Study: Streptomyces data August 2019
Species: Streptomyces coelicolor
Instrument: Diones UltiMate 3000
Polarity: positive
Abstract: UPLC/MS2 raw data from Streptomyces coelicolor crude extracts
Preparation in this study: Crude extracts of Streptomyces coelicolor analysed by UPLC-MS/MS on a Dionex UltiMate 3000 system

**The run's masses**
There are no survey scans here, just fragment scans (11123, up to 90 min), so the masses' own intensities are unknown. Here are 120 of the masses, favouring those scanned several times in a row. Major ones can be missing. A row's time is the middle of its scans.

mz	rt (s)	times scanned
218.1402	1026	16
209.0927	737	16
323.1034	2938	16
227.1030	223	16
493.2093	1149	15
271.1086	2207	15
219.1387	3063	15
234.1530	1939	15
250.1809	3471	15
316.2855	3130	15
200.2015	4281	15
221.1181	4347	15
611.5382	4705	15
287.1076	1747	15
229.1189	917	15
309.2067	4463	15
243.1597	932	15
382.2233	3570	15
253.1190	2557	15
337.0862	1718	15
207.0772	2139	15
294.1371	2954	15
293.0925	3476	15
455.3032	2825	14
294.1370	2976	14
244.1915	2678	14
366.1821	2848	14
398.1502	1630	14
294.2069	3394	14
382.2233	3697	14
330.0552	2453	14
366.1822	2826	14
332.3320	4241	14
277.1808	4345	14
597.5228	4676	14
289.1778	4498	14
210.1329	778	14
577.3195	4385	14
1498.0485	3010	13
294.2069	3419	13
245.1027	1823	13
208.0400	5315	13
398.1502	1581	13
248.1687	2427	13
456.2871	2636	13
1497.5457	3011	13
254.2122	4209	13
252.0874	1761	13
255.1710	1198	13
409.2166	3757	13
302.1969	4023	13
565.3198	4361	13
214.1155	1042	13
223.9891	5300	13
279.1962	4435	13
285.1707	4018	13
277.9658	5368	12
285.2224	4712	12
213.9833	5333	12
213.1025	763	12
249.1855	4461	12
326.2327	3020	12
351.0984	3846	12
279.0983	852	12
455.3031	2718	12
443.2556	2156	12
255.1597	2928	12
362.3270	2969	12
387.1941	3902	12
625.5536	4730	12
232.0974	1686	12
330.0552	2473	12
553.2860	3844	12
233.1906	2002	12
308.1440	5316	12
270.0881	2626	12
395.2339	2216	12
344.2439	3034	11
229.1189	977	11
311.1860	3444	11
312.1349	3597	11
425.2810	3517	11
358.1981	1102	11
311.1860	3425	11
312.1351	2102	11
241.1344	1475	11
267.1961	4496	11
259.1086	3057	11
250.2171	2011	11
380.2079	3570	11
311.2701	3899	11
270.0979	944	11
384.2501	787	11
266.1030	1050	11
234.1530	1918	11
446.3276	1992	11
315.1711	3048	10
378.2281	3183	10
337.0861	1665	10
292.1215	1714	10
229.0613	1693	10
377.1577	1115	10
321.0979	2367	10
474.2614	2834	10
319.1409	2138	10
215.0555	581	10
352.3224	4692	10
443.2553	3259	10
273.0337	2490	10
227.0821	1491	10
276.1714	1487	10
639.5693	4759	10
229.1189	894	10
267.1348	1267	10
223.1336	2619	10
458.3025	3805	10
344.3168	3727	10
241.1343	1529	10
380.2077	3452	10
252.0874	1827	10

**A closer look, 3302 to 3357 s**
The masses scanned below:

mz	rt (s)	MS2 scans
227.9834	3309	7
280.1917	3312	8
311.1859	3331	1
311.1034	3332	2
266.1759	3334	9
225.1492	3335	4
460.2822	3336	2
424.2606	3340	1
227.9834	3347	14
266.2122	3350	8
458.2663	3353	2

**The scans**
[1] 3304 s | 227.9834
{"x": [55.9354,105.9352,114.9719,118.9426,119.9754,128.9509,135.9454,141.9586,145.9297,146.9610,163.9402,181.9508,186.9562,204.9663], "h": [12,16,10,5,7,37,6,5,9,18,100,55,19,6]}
Likely inorganic or metal-containing ion.

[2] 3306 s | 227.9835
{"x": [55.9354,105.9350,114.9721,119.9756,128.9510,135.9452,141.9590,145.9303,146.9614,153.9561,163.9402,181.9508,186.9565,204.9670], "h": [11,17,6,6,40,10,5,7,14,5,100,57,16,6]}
Likely inorganic or metal-containing ion.

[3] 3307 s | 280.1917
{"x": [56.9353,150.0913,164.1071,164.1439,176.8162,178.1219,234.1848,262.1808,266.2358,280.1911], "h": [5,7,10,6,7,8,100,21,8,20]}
C16H26NO3+; most likely C16H25NO3 as [M+H]+. No structure assigned.
Annotated peaks:
  150.0913 C9H12NO+ (C7H14O2 lost)
  164.1071 C10H14NO+ (C6H12O2 lost)
  164.1439 C11H18N+ (C5H8O3 lost)
  178.1219 C11H16NO+ (C5H10O2 lost)
  234.1848 C15H24NO+ (CH2O2 lost)
  262.1808 C16H24NO2+ (H2O lost)
  280.1911 C16H26NO3+ (precursor)

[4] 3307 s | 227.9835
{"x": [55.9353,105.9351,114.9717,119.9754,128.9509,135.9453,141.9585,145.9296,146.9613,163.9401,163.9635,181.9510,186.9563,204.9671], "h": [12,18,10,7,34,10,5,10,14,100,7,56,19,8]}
Likely inorganic or metal-containing ion.

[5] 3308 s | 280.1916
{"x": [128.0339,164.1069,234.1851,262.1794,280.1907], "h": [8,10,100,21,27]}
C16H26NO3+; most likely C16H25NO3 as [M+H]+. No structure assigned.
Annotated peaks:
  128.0339 C5H6NO3+ (C11H20 lost)
  164.1069 C10H14NO+ (C6H12O2 lost)
  234.1851 C15H24NO+ (CH2O2 lost)
  280.1907 C16H26NO3+ (precursor)

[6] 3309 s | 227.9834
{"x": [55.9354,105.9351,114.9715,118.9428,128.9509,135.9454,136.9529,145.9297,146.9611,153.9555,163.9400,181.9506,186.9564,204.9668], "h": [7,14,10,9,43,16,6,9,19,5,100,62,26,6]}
Likely inorganic or metal-containing ion.

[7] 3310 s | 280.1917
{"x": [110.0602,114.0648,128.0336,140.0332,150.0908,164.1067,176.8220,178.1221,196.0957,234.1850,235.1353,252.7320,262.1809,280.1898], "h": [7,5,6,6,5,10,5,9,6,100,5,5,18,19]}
C16H26NO3+; most likely C16H25NO3 as [M+H]+. No structure assigned.
Annotated peaks:
  110.0602 C6H8NO+ (C10H18O2 lost)
  128.0336 C5H6NO3+ (C11H20 lost)
  150.0908 C9H12NO+ (C7H14O2 lost)
  164.1067 C10H14NO+ (C6H12O2 lost)
  178.1221 C11H16NO+ (C5H10O2 lost)
  234.1850 C15H24NO+ (CH2O2 lost)
  262.1809 C16H24NO2+ (H2O lost)
  280.1898 C16H26NO3+ (precursor)

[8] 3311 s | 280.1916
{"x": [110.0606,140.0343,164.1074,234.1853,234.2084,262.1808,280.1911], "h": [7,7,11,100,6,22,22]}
C16H26NO3+; most likely C16H25NO3 as [M+H]+. No structure assigned.
Annotated peaks:
  110.0606 C6H8NO+ (C10H18O2 lost)
  140.0343 C6H6NO3+ (C10H20 lost)
  164.1074 C10H14NO+ (C6H12O2 lost)
  234.1853 C15H24NO+ (CH2O2 lost)
  262.1808 C16H24NO2+ (H2O lost)
  280.1911 C16H26NO3+ (precursor)

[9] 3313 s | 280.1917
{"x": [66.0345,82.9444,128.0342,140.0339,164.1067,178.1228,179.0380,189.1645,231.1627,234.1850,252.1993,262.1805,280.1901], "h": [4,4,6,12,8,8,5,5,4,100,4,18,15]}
C16H26NO3+; most likely C16H25NO3 as [M+H]+. No structure assigned.
Annotated peaks:
  66.0345 C4H4N+
  128.0342 C5H6NO3+ (C11H20 lost)
  140.0339 C6H6NO3+ (C10H20 lost)
  164.1067 C10H14NO+ (C6H12O2 lost)
  178.1228 C11H16NO+ (C5H10O2 lost)
  189.1645 C14H21+ (C2H5NO3 lost)
  234.1850 C15H24NO+ (CH2O2 lost)
  262.1805 C16H24NO2+ (H2O lost)
  280.1901 C16H26NO3+ (precursor)

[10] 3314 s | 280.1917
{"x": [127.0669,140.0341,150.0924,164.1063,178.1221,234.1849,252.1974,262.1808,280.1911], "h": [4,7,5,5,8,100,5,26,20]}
C16H26NO3+; most likely C16H25NO3 as [M+H]+. No structure assigned.
Annotated peaks:
  140.0341 C6H6NO3+ (C10H20 lost)
  150.0924 C9H12NO+ (C7H14O2 lost)
  164.1063 C10H14NO+ (C6H12O2 lost)
  178.1221 C11H16NO+ (C5H10O2 lost)
  234.1849 C15H24NO+ (CH2O2 lost)
  262.1808 C16H24NO2+ (H2O lost)
  280.1911 C16H26NO3+ (precursor)

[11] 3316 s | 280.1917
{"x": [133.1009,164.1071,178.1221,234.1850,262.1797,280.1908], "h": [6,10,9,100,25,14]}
C16H26NO3+; most likely C16H25NO3 as [M+H]+. No structure assigned.
Annotated peaks:
  133.1009 C10H13+ (C6H13NO3 lost)
  164.1071 C10H14NO+ (C6H12O2 lost)
  178.1221 C11H16NO+ (C5H10O2 lost)
  234.1850 C15H24NO+ (CH2O2 lost)
  262.1797 C16H24NO2+ (H2O lost)
  280.1908 C16H26NO3+ (precursor)

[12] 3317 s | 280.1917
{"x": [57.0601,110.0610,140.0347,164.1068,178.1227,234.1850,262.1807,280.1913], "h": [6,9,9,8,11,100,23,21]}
C16H26NO3+; most likely C16H25NO3 as [M+H]+. No structure assigned.
Annotated peaks:
  110.0610 C6H8NO+ (C10H18O2 lost)
  140.0347 C6H6NO3+ (C10H20 lost)
  164.1068 C10H14NO+ (C6H12O2 lost)
  178.1227 C11H16NO+ (C5H10O2 lost)
  234.1850 C15H24NO+ (CH2O2 lost)
  262.1807 C16H24NO2+ (H2O lost)
  280.1913 C16H26NO3+ (precursor)

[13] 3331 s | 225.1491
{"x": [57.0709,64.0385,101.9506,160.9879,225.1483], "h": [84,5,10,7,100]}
Tentative composition C13H21O3+.
Annotated peaks:
  57.0709 C4H9+ (C9H12O3 lost)
  225.1483 C13H21O3+ (precursor)

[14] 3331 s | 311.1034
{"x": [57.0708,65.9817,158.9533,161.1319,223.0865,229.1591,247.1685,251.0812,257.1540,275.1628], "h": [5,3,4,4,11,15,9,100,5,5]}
Tentative composition C17H15N2O4+. The call may need more than this one scan.
Annotated peaks:
  223.0865 C14H11N2O+ (C3H4O3 lost)
  251.0812 C15H11N2O2+ (C2H4O2 lost)

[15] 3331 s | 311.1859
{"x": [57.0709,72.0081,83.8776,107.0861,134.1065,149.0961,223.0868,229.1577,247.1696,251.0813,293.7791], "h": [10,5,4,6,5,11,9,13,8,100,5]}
Tentative composition C17H27O5+. This scan alone may not settle the call. Some main peaks are unassigned, so the spectrum may be mixed.

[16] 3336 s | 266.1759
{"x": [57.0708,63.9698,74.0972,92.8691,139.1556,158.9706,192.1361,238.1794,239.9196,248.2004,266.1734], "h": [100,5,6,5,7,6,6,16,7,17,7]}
Tentative composition C15H24NO3+.
Annotated peaks:
  57.0708 C4H9+
  74.0972 C4H12N+ (C11H12O3 lost)
  238.1794 C14H24NO2+ (CO lost)
  266.1734 C15H24NO3+ (precursor)

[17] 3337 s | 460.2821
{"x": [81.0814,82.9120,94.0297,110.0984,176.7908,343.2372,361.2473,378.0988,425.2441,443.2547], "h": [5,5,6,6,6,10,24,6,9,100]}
Neutral losses: NH3 to 443.2547. Ranked ion formulas (unconfirmed): C21H44NNaO6P+ 0.16. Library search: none.

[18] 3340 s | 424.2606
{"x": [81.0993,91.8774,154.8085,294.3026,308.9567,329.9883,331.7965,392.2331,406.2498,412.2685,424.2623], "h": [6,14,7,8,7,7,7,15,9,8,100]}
C25H34N3O3+; most likely C25H33N3O3 as [M+H]+. No structure assigned.

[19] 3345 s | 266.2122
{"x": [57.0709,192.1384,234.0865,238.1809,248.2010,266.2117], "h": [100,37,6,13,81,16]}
C16H28NO2+; most likely C16H27NO2 as [M+H]+. No structure assigned.
Annotated peaks:
  57.0709 C4H9+
  192.1384 C12H18NO+ (C4H10O lost)
  238.1809 C14H24NO2+ (C2H4 lost)
  248.2010 C16H26NO+ (H2O lost)
  266.2117 C16H28NO2+ (precursor)

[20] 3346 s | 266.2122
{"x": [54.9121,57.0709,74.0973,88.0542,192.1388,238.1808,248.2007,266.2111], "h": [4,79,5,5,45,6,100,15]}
C16H28NO2+; most likely C16H27NO2 as [M+H]+. No structure assigned.
Annotated peaks:
  57.0709 C4H9+
  74.0973 C4H12N+ (C12H16O2 lost)
  192.1388 C12H18NO+ (C4H10O lost)
  238.1808 C14H24NO2+ (C2H4 lost)
  248.2007 C16H26NO+ (H2O lost)
  266.2111 C16H28NO2+ (precursor)

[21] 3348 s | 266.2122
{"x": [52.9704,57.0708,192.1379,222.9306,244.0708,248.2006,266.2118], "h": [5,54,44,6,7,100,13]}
C16H28NO2+; most likely C16H27NO2 as [M+H]+. No structure assigned.
Annotated peaks:
  57.0708 C4H9+
  192.1379 C12H18NO+ (C4H10O lost)
  248.2006 C16H26NO+ (H2O lost)
  266.2118 C16H28NO2+ (precursor)

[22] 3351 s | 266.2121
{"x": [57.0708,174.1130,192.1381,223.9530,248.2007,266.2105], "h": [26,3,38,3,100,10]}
C16H28NO2+; most likely C16H27NO2 as [M+H]+. No structure assigned.
Annotated peaks:
  57.0708 C4H9+
  192.1381 C12H18NO+ (C4H10O lost)
  248.2007 C16H26NO+ (H2O lost)
  266.2105 C16H28NO2+ (precursor)

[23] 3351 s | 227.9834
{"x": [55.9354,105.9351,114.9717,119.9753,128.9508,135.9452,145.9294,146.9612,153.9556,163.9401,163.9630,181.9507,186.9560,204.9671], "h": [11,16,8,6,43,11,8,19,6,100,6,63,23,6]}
Likely inorganic or metal-containing ion.

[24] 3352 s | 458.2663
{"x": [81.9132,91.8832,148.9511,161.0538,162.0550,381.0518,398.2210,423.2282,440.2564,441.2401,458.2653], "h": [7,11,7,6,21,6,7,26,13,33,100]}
Composition C25H36N3O5+; not identified further.
Annotated peaks:
  162.0550 C9H8NO2+
  398.2210 C23H30N2O4+•
  423.2282 C25H31N2O4+ (H2O + NH3 lost)
  441.2401 C25H33N2O5+ (NH3 lost)
  458.2653 C25H36N3O5+ (precursor)

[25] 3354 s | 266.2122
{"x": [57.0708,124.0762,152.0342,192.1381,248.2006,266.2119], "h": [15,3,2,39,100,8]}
C16H28NO2+; most likely C16H27NO2 as [M+H]+. No structure assigned.
Annotated peaks:
  57.0708 C4H9+
  192.1381 C12H18NO+ (C4H10O lost)
  248.2006 C16H26NO+ (H2O lost)
  266.2119 C16H28NO2+ (precursor)

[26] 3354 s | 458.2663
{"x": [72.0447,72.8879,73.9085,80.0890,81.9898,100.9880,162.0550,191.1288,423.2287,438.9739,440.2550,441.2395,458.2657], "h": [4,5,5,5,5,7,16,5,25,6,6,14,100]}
Composition C25H36N3O5+; not identified further.
Annotated peaks:
  72.0447 C3H6NO+
  100.9880 C3HO4+
  162.0550 C9H8NO2+
  191.1288 C9H19O4+
  423.2287 C25H31N2O4+ (H2O + NH3 lost)
  440.2550 C25H34N3O4+ (H2O lost)
  441.2395 C25H33N2O5+ (NH3 lost)
  458.2657 C25H36N3O5+ (precursor)

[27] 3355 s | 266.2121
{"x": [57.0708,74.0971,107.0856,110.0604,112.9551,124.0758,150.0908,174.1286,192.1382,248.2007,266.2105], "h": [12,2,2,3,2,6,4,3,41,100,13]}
C16H28NO2+; most likely C16H27NO2 as [M+H]+. No structure assigned.
Annotated peaks:
  57.0708 C4H9+
  124.0758 C7H10NO+ (C9H18O lost)
  150.0908 C9H12NO+ (C7H16O lost)
  192.1382 C12H18NO+ (C4H10O lost)
  248.2007 C16H26NO+ (H2O lost)
  266.2105 C16H28NO2+ (precursor)

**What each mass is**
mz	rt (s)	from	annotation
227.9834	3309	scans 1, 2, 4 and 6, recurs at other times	probably an inorganic or metal-containing ion (perhaps background, or a peak's tail)
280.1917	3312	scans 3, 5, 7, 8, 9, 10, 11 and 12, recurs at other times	probably C16H25NO3 [M+H]+ (perhaps background, or a peak's tail)
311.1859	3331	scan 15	tentatively C17H27O5+ (the spectrum may be mixed)
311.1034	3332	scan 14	tentatively C17H15N2O4+
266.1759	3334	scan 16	tentatively C15H24NO3+
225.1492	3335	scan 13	tentatively C13H21O3+
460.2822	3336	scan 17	no label
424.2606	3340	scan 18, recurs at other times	probably C25H33N3O3 [M+H]+ (perhaps background, or a peak's tail)
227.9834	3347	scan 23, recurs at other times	probably an inorganic or metal-containing ion (perhaps background, or a peak's tail)
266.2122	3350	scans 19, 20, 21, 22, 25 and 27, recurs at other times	probably C16H27NO2 [M+H]+ (perhaps background, or a peak's tail)
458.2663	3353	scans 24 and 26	C25H36N3O5+